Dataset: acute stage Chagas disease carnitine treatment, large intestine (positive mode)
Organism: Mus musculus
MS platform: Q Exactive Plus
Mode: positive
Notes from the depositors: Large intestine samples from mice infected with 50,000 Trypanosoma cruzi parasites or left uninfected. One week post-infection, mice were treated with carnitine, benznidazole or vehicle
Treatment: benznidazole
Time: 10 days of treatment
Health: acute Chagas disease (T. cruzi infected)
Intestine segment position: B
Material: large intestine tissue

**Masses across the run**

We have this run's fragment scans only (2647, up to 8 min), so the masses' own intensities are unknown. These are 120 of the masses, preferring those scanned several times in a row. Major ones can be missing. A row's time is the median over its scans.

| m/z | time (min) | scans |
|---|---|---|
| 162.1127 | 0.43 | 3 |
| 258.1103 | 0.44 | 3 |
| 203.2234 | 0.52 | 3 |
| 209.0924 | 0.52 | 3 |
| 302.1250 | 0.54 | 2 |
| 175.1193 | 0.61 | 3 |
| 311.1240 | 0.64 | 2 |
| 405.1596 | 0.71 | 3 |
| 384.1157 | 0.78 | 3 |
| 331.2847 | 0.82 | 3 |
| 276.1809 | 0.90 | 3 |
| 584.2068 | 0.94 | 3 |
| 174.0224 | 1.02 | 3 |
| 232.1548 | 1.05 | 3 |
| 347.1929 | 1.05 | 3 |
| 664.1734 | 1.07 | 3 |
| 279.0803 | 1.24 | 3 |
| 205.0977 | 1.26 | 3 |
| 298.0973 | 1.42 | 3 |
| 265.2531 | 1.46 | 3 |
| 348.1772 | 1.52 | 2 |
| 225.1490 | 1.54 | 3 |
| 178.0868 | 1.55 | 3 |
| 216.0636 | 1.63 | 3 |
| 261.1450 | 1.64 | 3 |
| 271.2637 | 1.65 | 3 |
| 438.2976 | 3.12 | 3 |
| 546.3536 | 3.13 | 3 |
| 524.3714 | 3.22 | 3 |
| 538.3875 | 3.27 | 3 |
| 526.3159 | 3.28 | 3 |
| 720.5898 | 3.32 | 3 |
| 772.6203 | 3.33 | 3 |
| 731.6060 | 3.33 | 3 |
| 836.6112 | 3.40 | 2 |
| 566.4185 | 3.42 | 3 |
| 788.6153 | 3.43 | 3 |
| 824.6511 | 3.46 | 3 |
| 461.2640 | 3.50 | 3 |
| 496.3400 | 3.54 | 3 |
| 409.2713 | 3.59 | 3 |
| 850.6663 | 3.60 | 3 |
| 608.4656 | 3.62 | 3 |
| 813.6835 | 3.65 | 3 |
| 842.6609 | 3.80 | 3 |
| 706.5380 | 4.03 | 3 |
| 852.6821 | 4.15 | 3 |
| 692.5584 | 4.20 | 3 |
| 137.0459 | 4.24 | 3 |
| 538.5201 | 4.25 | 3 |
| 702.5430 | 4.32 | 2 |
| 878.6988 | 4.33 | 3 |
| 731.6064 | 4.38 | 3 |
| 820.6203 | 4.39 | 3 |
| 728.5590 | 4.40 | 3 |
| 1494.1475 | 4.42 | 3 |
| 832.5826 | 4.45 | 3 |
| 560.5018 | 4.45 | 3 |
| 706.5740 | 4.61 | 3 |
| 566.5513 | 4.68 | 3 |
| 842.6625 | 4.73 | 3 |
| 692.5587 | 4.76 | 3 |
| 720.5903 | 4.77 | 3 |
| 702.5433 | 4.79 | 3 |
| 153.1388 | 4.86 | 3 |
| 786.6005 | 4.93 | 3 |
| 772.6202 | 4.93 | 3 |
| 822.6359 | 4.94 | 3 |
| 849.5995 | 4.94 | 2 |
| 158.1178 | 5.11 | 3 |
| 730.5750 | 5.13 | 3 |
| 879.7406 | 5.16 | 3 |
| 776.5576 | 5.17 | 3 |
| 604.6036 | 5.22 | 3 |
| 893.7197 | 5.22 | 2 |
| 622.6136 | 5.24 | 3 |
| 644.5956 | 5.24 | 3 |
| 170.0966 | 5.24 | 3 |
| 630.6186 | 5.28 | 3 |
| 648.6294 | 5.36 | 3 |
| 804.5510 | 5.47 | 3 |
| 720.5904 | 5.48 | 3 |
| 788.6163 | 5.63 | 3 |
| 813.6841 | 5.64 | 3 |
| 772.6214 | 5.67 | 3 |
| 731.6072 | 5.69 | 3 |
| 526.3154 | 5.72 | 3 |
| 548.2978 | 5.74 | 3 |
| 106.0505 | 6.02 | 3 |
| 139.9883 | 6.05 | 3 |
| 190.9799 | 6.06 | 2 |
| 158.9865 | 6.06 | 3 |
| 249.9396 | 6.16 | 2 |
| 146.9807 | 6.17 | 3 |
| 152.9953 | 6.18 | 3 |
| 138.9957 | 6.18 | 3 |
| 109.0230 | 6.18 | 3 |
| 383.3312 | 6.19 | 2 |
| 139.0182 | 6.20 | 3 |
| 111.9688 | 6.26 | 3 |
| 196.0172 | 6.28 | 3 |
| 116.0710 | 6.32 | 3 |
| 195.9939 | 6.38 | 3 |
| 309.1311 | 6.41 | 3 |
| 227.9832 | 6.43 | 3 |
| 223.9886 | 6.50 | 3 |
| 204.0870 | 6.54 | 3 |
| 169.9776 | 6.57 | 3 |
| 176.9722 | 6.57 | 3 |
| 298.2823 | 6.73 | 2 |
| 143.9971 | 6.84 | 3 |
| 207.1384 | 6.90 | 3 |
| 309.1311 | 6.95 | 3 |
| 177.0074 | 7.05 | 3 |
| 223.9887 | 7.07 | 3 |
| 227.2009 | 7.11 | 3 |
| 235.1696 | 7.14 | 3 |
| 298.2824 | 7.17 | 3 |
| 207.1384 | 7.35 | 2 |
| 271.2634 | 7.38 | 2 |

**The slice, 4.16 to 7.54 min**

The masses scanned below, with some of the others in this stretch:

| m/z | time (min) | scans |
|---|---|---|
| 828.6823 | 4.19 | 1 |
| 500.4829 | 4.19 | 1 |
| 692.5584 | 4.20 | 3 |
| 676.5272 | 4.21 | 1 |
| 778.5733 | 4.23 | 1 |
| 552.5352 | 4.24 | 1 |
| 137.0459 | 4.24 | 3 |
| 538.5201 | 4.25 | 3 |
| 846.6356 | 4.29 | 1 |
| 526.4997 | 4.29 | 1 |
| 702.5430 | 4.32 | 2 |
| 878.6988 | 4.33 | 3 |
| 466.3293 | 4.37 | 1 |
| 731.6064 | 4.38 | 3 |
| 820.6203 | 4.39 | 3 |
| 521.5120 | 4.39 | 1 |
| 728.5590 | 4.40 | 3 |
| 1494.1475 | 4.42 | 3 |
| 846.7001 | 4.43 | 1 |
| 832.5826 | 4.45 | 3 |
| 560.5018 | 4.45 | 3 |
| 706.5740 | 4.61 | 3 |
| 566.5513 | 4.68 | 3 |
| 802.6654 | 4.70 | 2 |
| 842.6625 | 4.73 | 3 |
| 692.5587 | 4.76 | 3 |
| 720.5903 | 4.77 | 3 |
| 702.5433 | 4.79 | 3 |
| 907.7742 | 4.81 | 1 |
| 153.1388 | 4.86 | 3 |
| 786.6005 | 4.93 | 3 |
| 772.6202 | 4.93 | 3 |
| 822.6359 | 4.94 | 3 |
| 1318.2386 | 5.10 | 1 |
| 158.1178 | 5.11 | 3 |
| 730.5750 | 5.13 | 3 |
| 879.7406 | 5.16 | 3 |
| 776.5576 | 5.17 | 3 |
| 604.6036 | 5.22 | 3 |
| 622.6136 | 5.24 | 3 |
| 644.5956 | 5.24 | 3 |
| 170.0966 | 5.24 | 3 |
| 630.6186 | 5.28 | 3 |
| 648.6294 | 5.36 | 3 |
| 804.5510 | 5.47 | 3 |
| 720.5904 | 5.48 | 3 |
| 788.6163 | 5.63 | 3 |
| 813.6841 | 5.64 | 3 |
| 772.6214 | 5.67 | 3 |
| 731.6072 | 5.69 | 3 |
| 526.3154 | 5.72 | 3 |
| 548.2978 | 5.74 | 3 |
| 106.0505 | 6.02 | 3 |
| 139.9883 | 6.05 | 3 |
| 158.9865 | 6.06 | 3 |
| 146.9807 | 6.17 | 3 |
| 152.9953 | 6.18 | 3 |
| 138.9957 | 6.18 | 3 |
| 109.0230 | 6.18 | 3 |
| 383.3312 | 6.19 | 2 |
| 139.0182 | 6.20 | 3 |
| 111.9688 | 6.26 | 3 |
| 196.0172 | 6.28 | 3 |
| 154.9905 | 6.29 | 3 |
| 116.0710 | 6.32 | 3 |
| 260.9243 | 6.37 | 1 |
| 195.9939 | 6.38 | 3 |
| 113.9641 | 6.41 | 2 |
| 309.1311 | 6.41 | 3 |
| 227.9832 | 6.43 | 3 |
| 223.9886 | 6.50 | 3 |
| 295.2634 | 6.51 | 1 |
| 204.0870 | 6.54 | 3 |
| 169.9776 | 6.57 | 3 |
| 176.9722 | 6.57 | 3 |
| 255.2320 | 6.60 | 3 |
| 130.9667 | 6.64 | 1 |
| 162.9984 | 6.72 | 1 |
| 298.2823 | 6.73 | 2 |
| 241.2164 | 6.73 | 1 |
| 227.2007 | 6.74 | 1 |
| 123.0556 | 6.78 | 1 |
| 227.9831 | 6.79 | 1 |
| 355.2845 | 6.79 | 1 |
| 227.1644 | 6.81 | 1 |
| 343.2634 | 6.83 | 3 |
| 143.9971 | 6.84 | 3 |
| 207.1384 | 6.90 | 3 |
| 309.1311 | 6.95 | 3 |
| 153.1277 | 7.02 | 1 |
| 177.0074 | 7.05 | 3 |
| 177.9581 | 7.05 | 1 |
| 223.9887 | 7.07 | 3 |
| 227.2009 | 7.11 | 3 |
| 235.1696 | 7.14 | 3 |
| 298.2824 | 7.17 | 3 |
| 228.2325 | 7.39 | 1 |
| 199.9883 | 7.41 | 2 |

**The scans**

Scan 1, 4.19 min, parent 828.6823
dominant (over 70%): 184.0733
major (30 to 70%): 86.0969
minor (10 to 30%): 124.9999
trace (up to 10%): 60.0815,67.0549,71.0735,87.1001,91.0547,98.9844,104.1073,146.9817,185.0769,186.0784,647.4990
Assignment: Likely formula C48H94NO7P ([M+H]+, ion C48H95NO7P+).
Fragment ions: 60.0815 C3H10N+ | 86.0969 C5H12N+ | 124.9999 C2H6O4P+ | 184.0733 C5H15NO4P+

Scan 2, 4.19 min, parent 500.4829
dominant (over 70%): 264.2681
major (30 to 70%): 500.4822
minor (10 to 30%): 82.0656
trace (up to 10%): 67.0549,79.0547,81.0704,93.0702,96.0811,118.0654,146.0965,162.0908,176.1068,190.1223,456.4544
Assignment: Likely formula C34H65NO3 ([M+H-2H2O]+, ion C34H62NO+).
Fragment ions: 82.0656 C5H8N+ | 190.1223 C12H16NO+ | 264.2681 C18H34N+ | 500.4822 C34H62NO+ (precursor)

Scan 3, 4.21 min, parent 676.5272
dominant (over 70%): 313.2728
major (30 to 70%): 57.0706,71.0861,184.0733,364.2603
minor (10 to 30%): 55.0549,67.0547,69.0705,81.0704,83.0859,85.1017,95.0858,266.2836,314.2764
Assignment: Ion formula C37H75NO7P+; adduct and structure open.
Fragment ions: 55.0549 C4H7+ | 57.0706 C4H9+ | 67.0547 C5H7+ | 69.0705 C5H9+ | 71.0861 C5H11+ | 81.0704 C6H9+ | 83.0859 C6H11+ | 85.1017 C6H13+ | 95.0858 C7H11+ | 184.0733 C5H15NO4P+ | 266.2836 C18H36N+ | 313.2728 C19H37O3+ | 364.2603 C18H39NO4P+

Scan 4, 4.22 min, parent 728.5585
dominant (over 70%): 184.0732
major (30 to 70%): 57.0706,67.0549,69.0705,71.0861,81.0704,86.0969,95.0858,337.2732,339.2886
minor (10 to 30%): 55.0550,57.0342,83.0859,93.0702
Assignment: Ion formula C41H79NO7P+; adduct and structure open. Likely class: Glycerophospholipids.
Fragment ions: 55.0550 C4H7+ | 57.0342 C3H5O+ | 57.0706 C4H9+ | 67.0549 C5H7+ | 69.0705 C5H9+ | 71.0861 C5H11+ | 81.0704 C6H9+ | 83.0859 C6H11+ | 86.0969 C5H12N+ | 93.0702 C7H9+ | 95.0858 C7H11+ | 184.0732 C5H15NO4P+ | 337.2732 C21H37O3+ | 339.2886 C21H39O3+

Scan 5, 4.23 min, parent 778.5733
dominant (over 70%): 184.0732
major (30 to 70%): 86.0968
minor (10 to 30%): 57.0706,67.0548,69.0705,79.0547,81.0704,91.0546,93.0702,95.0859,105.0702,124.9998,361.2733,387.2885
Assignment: Tentative composition C45H81NO7P+. Likely class: Glycerophospholipids.
Fragment ions: 57.0706 C4H9+ | 67.0548 C5H7+ | 69.0705 C5H9+ | 79.0547 C6H7+ | 81.0704 C6H9+ | 86.0968 C5H12N+ | 91.0546 C7H7+ | 93.0702 C7H9+ | 95.0859 C7H11+ | 105.0702 C8H9+ | 124.9998 C2H6O4P+ | 184.0732 C5H15NO4P+ | 361.2733 C23H37O3+ | 387.2885 C25H39O3+

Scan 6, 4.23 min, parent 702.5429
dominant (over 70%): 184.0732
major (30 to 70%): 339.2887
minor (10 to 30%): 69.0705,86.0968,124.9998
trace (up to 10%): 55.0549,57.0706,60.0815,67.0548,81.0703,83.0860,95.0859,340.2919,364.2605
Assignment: Ion formula C39H77NO7P+; adduct and structure open. Likely class: Glycerophospholipids.
Fragment ions: 55.0549 C4H7+ | 57.0706 C4H9+ | 60.0815 C3H10N+ | 67.0548 C5H7+ | 69.0705 C5H9+ | 81.0703 C6H9+ | 83.0860 C6H11+ | 86.0968 C5H12N+ | 95.0859 C7H11+ | 124.9998 C2H6O4P+ | 184.0732 C5H15NO4P+ | 339.2887 C21H39O3+ | 364.2605 C18H39NO4P+

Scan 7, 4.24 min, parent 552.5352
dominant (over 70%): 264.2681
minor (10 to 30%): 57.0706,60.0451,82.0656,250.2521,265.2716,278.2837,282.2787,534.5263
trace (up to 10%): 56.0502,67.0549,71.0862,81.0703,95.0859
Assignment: Cer 18:1;O2/17:0, C35H69NO3, [M+H]+; ceramide by its class-specific fragments. Double-bond positions are not determined.
Fragment ions: 56.0502 C3H6N+ | 57.0706 C4H9+ | 60.0451 C2H6NO+ | 67.0549 C5H7+ | 71.0862 C5H11+ | 81.0703 C6H9+ | 82.0656 C5H8N+ | 95.0859 C7H11+ | 264.2681 C18H34N+ | 278.2837 C19H36N+ | 282.2787 C18H36NO+ | 534.5263 C35H68NO2+ (H2O lost)

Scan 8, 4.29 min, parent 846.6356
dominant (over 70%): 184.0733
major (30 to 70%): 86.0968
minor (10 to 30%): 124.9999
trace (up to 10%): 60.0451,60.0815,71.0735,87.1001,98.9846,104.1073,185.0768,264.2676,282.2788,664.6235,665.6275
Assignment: Tentative composition C48H90NNaO7P+. This ion alone may not settle the call.
Fragment ions: 60.0815 C3H10N+ | 86.0968 C5H12N+

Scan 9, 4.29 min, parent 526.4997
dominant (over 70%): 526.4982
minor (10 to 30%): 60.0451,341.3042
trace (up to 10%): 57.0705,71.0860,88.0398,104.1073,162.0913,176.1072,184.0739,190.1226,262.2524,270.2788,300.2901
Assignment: Fragments with one fitting formula: 104.1073 C5H14NO+, 88.0398 C3H6NO2+, 71.0860 C5H11+, 60.0451 C2H6NO+, 57.0705 C4H9+. Commonly read as 104.1073 (choline), though other structures fit.

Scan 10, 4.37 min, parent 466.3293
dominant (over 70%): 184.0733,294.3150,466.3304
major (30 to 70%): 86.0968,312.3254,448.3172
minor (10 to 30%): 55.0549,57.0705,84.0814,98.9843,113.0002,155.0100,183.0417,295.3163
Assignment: Probably LPE O-18:1, C23H48NO6P, as [M+H]+.
Fragment ions: 55.0549 C4H7+ | 57.0705 C4H9+ | 84.0814 C5H10N+ | 86.0968 C5H12N+ | 98.9843 H4O4P+ | 113.0002 CH6O4P+ | 155.0100 C3H8O5P+ | 183.0417 C5H12O5P+ | 184.0733 C5H15NO4P+ | 294.3150 C20H40N+ | 312.3254 C20H42NO+ | 448.3172 C23H47NO5P+ (H2O lost) | 466.3304 C23H49NO6P+ (precursor)

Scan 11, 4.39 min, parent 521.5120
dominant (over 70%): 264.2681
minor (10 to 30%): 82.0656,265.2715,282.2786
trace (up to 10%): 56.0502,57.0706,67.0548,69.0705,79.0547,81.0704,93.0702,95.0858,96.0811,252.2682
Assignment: Probably Cer 34:1;O2, C34H67NO3, as [M+H-H2O]+. What was isolated is the M+1 isotope of that ion.

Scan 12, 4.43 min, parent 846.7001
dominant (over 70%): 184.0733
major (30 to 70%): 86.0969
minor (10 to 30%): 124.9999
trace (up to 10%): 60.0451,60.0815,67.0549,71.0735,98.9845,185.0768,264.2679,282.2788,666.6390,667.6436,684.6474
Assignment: Likely formula C48H96NO8P ([M+H]+, ion C48H97NO8P+). A better scan would help confirm this.
Fragment ions: 60.0451 C2H6NO+ | 60.0815 C3H10N+ | 86.0969 C5H12N+ | 124.9999 C2H6O4P+ | 184.0733 C5H15NO4P+ | 264.2679 C18H34N+ | 282.2788 C18H36NO+ | 666.6390 C42H84NO4+

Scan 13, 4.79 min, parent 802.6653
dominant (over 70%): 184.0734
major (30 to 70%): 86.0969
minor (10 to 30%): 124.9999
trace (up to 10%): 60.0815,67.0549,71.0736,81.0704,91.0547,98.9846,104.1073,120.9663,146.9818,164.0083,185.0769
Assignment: Fragments with one fitting formula: 86.0969 C5H12N+, 60.0815 C3H10N+.

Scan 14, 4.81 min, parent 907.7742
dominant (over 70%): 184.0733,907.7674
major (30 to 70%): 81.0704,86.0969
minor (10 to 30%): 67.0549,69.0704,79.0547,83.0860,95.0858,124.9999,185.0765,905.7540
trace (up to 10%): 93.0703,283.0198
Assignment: Fragments with one fitting formula: 95.0858 C7H11+, 93.0703 C7H9+, 86.0969 C5H12N+, 83.0860 C6H11+, 81.0704 C6H9+, 79.0547 C6H7+, 69.0704 C5H9+, 67.0549 C5H7+.

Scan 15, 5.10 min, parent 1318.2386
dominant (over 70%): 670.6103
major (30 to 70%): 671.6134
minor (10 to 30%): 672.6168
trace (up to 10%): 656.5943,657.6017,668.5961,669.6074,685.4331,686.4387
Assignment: Tentative composition C84H162N2NaO6+. This ion alone may not settle the call. Some main peaks are unassigned, so the spectrum may be mixed.

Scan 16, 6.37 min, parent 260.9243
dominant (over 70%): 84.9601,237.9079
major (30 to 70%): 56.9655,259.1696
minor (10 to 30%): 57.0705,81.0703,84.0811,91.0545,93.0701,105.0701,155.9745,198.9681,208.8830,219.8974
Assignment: Reads as inorganic or metal-containing ion. A better scan would help confirm this.

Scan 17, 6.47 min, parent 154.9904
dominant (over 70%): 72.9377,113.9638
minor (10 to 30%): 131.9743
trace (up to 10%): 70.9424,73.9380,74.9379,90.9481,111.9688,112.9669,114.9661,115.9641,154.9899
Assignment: Reads as inorganic or metal-containing ion.

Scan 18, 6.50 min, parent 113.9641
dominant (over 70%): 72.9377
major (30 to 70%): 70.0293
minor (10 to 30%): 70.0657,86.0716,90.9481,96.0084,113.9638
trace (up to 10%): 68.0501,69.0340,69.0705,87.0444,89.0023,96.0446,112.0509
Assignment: No annotation.

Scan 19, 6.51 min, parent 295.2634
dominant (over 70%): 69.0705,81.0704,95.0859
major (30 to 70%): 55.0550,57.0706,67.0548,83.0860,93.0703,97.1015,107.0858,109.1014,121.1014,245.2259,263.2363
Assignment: Tentatively the lipid FA 18:1;O methyl ester (C19H36O3, [M+H-H2O]+).
Fragment ions: 55.0550 C4H7+ | 57.0706 C4H9+ | 67.0548 C5H7+ | 69.0705 C5H9+ | 81.0704 C6H9+ | 83.0860 C6H11+ | 93.0703 C7H9+ | 95.0859 C7H11+ | 97.1015 C7H13+ | 107.0858 C8H11+ | 109.1014 C8H13+ | 121.1014 C9H13+ | 245.2259 C18H29+ | 263.2363 C18H31O+ (CH4O lost)

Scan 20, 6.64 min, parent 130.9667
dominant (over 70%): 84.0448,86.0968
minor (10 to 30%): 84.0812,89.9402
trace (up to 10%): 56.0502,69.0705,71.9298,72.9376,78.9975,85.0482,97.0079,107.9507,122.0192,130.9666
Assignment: Reads as iron adduct ion (FeC2H5NO2+). A better scan would help confirm this.

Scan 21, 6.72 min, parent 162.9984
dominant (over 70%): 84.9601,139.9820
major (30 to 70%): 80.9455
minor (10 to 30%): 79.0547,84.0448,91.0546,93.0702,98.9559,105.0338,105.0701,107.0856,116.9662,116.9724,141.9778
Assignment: Reads as inorganic or metal-containing ion.

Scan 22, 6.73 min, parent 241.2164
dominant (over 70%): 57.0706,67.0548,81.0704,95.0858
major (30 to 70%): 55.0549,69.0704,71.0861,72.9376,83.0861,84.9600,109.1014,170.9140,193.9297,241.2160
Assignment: Tentatively the lipid FA 15:1 (C15H28O2, [M+H]+).
Fragment ions: 55.0549 C4H7+ | 57.0706 C4H9+ | 67.0548 C5H7+ | 69.0704 C5H9+ | 71.0861 C5H11+ | 81.0704 C6H9+ | 83.0861 C6H11+ | 95.0858 C7H11+ | 109.1014 C8H13+ | 241.2160 C15H29O2+ (precursor)

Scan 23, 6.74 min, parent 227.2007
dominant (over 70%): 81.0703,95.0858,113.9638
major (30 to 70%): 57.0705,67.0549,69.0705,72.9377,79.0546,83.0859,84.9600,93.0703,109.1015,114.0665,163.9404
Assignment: Fragments with one fitting formula: 109.1015 C8H13+, 95.0858 C7H11+, 83.0859 C6H11+, 81.0703 C6H9+, 69.0705 C5H9+, 67.0549 C5H7+, 57.0705 C4H9+.

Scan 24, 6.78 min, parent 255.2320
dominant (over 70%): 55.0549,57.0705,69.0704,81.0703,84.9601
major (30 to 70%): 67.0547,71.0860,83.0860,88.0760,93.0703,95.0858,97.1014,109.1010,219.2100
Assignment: Ion formula C16H31O2+; adduct and structure open.
Fragment ions: 55.0549 C4H7+ | 57.0705 C4H9+ | 67.0547 C5H7+ | 69.0704 C5H9+ | 71.0860 C5H11+ | 81.0703 C6H9+ | 83.0860 C6H11+ | 93.0703 C7H9+ | 95.0858 C7H11+ | 97.1014 C7H13+ | 109.1010 C8H13+ | 219.2100 C16H27+ (2 H2O lost)

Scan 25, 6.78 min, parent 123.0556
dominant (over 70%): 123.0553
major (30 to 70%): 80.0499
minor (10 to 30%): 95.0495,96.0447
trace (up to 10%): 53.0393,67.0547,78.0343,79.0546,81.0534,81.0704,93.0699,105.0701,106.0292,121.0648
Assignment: Tentatively Nicotinamide, NC(=O)c1cccnc1 (C6H6N2O, [M+H]+).
Candidates for C6H6N2O [M+H]+, with the chance of each: Nicotinamide, NC(=O)c1cccnc1 (59%) | not listed (41%)
Fragment ions: 53.0393 C4H5+ (C2H2N2O lost) | 67.0547 C5H7+ (CN2O lost) | 78.0343 C5H4N+ (CH3NO lost) | 80.0499 C5H6N+ (HNCO lost) | 96.0447 C5H6NO+ (HCN lost) | 106.0292 C6H4NO+ (NH3 lost) | 123.0553 C6H7N2O+ (precursor)

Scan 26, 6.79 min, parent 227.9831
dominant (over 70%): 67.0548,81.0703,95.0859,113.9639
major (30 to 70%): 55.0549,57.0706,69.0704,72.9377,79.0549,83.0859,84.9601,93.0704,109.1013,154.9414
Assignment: Reads as iron adduct ion (FeC6H8N2O4+). A better scan would help confirm this.

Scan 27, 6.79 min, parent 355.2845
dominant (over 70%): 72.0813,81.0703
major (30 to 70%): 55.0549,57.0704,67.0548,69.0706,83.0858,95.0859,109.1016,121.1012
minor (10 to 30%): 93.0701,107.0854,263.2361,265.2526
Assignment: Ion formula C21H39O4+; adduct and structure open.
Fragment ions: 55.0549 C4H7+ | 57.0704 C4H9+ | 67.0548 C5H7+ | 69.0706 C5H9+ | 81.0703 C6H9+ | 83.0858 C6H11+ | 93.0701 C7H9+ | 95.0859 C7H11+ | 107.0854 C8H11+ | 109.1016 C8H13+ | 121.1012 C9H13+ | 263.2361 C18H31O+ (C3H8O3 lost) | 265.2526 C18H33O+ (C3H6O3 lost)

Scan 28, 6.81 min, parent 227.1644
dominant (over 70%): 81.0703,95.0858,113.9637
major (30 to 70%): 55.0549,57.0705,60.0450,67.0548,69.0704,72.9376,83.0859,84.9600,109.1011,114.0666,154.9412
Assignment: Fragments with one fitting formula: 109.1011 C8H13+, 95.0858 C7H11+, 83.0859 C6H11+, 81.0703 C6H9+, 69.0704 C5H9+, 67.0548 C5H7+, 57.0705 C4H9+, 55.0549 C4H7+.

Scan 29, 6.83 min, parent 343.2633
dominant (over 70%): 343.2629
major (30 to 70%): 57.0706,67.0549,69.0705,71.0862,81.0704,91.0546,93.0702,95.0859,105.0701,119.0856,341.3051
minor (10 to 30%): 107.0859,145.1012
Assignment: Ion formula C23H35O2+; adduct and structure open.
Fragment ions: 57.0706 C4H9+ | 67.0549 C5H7+ | 69.0705 C5H9+ | 71.0862 C5H11+ | 81.0704 C6H9+ | 91.0546 C7H7+ | 93.0702 C7H9+ | 95.0859 C7H11+ | 105.0701 C8H9+ | 107.0859 C8H11+ | 119.0856 C9H11+ | 145.1012 C11H13+ | 343.2629 C23H35O2+ (precursor)

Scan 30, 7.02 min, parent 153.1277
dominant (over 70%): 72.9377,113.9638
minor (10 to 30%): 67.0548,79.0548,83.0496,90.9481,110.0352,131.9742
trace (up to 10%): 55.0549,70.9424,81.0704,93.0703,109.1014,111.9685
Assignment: Likely formula C10H16O ([M+H]+, ion C10H17O+). Some main peaks are unassigned, so the spectrum may be mixed.

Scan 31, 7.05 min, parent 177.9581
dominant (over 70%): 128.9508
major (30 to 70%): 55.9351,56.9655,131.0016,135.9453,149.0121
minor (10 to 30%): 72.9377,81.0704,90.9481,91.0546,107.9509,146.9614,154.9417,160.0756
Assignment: Unknown.

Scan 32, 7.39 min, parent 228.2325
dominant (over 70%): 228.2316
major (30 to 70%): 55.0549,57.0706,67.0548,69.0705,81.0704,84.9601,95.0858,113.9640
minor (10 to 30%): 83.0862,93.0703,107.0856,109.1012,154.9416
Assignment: Tentative composition C14H30NO+.
Fragment ions: 55.0549 C4H7+ | 57.0706 C4H9+ | 67.0548 C5H7+ | 69.0705 C5H9+ | 81.0704 C6H9+ | 83.0862 C6H11+ | 93.0703 C7H9+ | 95.0858 C7H11+ | 107.0856 C8H11+ | 109.1012 C8H13+ | 228.2316 C14H30NO+ (precursor)

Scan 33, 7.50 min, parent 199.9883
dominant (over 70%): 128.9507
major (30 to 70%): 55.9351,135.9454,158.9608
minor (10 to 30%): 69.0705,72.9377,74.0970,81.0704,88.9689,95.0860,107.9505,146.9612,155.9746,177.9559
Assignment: Reads as inorganic or metal-containing ion.

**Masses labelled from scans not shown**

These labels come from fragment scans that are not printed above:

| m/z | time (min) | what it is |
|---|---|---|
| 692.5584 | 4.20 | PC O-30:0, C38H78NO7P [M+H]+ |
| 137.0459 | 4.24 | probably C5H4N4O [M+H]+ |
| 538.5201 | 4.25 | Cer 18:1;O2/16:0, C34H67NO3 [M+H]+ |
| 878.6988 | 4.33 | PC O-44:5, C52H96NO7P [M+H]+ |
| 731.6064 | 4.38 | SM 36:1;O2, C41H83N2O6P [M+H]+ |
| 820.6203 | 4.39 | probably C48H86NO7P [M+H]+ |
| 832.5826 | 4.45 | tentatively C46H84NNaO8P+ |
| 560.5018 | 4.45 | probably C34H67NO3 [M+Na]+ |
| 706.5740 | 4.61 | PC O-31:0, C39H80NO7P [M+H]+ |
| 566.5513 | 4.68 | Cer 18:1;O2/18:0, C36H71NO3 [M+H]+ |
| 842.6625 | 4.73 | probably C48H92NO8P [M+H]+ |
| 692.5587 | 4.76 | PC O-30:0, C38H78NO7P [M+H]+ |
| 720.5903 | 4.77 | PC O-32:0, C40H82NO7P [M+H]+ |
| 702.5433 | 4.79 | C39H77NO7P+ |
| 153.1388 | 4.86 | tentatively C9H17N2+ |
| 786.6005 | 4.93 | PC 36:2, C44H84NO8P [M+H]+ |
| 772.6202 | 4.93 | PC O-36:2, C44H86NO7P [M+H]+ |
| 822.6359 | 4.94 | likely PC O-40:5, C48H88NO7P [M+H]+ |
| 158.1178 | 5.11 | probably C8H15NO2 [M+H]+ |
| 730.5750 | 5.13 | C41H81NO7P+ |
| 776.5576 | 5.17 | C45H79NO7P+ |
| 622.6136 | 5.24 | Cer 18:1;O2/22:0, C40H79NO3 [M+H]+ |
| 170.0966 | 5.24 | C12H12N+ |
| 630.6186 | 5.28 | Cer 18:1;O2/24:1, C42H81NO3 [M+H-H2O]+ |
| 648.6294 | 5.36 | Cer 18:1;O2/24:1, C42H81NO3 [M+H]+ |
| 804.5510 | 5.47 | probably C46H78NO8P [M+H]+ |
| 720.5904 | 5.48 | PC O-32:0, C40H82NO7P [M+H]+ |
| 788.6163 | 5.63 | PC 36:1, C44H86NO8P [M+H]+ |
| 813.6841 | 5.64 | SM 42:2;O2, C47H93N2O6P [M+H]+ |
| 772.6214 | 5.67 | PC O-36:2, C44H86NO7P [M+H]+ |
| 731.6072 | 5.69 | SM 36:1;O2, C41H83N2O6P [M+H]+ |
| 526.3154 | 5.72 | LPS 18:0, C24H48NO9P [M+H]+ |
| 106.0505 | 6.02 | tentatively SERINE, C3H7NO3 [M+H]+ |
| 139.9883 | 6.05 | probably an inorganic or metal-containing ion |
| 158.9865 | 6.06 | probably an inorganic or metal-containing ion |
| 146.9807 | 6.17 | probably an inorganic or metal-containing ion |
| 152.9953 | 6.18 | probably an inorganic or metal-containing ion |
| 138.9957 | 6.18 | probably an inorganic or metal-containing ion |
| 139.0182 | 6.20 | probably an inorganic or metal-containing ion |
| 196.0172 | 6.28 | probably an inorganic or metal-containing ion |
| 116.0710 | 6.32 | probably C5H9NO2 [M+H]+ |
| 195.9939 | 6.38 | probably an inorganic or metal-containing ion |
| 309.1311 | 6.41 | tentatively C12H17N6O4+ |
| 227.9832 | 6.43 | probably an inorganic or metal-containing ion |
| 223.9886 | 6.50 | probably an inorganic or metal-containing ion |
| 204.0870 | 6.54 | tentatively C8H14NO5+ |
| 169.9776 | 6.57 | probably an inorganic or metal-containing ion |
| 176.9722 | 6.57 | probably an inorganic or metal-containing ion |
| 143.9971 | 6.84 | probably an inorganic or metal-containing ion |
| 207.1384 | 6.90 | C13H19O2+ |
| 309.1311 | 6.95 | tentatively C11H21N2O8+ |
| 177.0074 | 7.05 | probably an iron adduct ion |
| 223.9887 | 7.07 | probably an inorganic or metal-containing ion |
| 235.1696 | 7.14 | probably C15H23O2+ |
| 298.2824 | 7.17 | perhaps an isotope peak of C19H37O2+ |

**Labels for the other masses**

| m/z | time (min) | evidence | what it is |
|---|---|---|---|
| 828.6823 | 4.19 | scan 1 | probably C48H94NO7P [M+H]+ |
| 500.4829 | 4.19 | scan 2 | probably C34H65NO3 [M+H-2H2O]+ |
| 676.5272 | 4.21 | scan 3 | C37H75NO7P+ |
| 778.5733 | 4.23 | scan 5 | tentatively C45H81NO7P+ |
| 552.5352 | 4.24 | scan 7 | Cer 18:1;O2/17:0, C35H69NO3 [M+H]+ |
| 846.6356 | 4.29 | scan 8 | tentatively C48H90NNaO7P+ |
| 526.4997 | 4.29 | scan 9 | not assigned |
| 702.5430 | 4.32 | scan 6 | C39H77NO7P+ |
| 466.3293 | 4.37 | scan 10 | likely LPE O-18:1, C23H48NO6P [M+H]+ |
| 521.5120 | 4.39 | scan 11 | perhaps an isotope peak of C34H66NO2+ |
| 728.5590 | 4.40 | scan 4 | C41H79NO7P+ |
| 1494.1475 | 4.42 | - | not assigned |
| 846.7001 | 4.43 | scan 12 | probably C48H96NO8P [M+H]+ |
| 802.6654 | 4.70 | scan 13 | not assigned |
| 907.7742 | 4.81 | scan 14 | not assigned |
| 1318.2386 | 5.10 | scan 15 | tentatively C84H162N2NaO6+ (the spectrum may be mixed) |
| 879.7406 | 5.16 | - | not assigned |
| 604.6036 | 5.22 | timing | probably [M+H-H2O]+ of the molecule that gives 622.6136 (Cer 18:1;O2/22:0) |
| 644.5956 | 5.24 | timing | probably [M+Na]+ of the molecule that gives 622.6136 (Cer 18:1;O2/22:0) |
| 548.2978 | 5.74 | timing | probably [M+Na]+ of the molecule that gives 526.3154 (LPS 18:0) |
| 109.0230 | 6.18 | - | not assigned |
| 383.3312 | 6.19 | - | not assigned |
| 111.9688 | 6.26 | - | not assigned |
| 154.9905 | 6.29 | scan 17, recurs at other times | probably an inorganic or metal-containing ion (perhaps background, or a peak's tail) |
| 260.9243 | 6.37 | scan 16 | probably an inorganic or metal-containing ion |
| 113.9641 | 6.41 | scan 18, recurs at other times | not assigned (perhaps background, or a peak's tail) |
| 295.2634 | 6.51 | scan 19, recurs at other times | tentatively FA 18:1;O methyl ester, C19H36O3 [M+H-H2O]+ (perhaps background, or a peak's tail) |
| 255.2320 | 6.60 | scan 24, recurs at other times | C16H31O2+ (perhaps background, or a peak's tail) |
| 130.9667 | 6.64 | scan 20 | probably an iron adduct ion |
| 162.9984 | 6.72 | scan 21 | probably an inorganic or metal-containing ion |
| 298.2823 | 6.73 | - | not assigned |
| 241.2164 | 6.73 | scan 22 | tentatively FA 15:1, C15H28O2 [M+H]+ |
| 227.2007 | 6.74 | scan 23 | not assigned |
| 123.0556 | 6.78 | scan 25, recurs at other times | tentatively Nicotinamide, C6H6N2O [M+H]+ (perhaps background, or a peak's tail) |
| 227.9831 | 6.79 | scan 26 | probably an iron adduct ion |
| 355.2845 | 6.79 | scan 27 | C21H39O4+ |
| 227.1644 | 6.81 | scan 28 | not assigned |
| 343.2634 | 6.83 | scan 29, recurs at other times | C23H35O2+ (perhaps background, or a peak's tail) |
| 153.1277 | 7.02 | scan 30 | probably C10H16O [M+H]+ (the spectrum may be mixed) |
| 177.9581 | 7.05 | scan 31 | not assigned |
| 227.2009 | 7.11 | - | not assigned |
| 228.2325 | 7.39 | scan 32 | tentatively C14H30NO+ |
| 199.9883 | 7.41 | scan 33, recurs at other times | probably an inorganic or metal-containing ion (perhaps background, or a peak's tail) |

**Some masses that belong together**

- At 5.24 min, 3 masses probably come from one molecule, Cer 18:1;O2/22:0 (C40H79NO3): 622.6136 [M+H]+, 644.5956 [M+Na]+ and 604.6036 [M+H-H2O]+.
- At 5.72 min, 2 masses probably come from one molecule, LPS 18:0 (C24H48NO9P): 526.3154 [M+H]+ and 548.2978 [M+Na]+.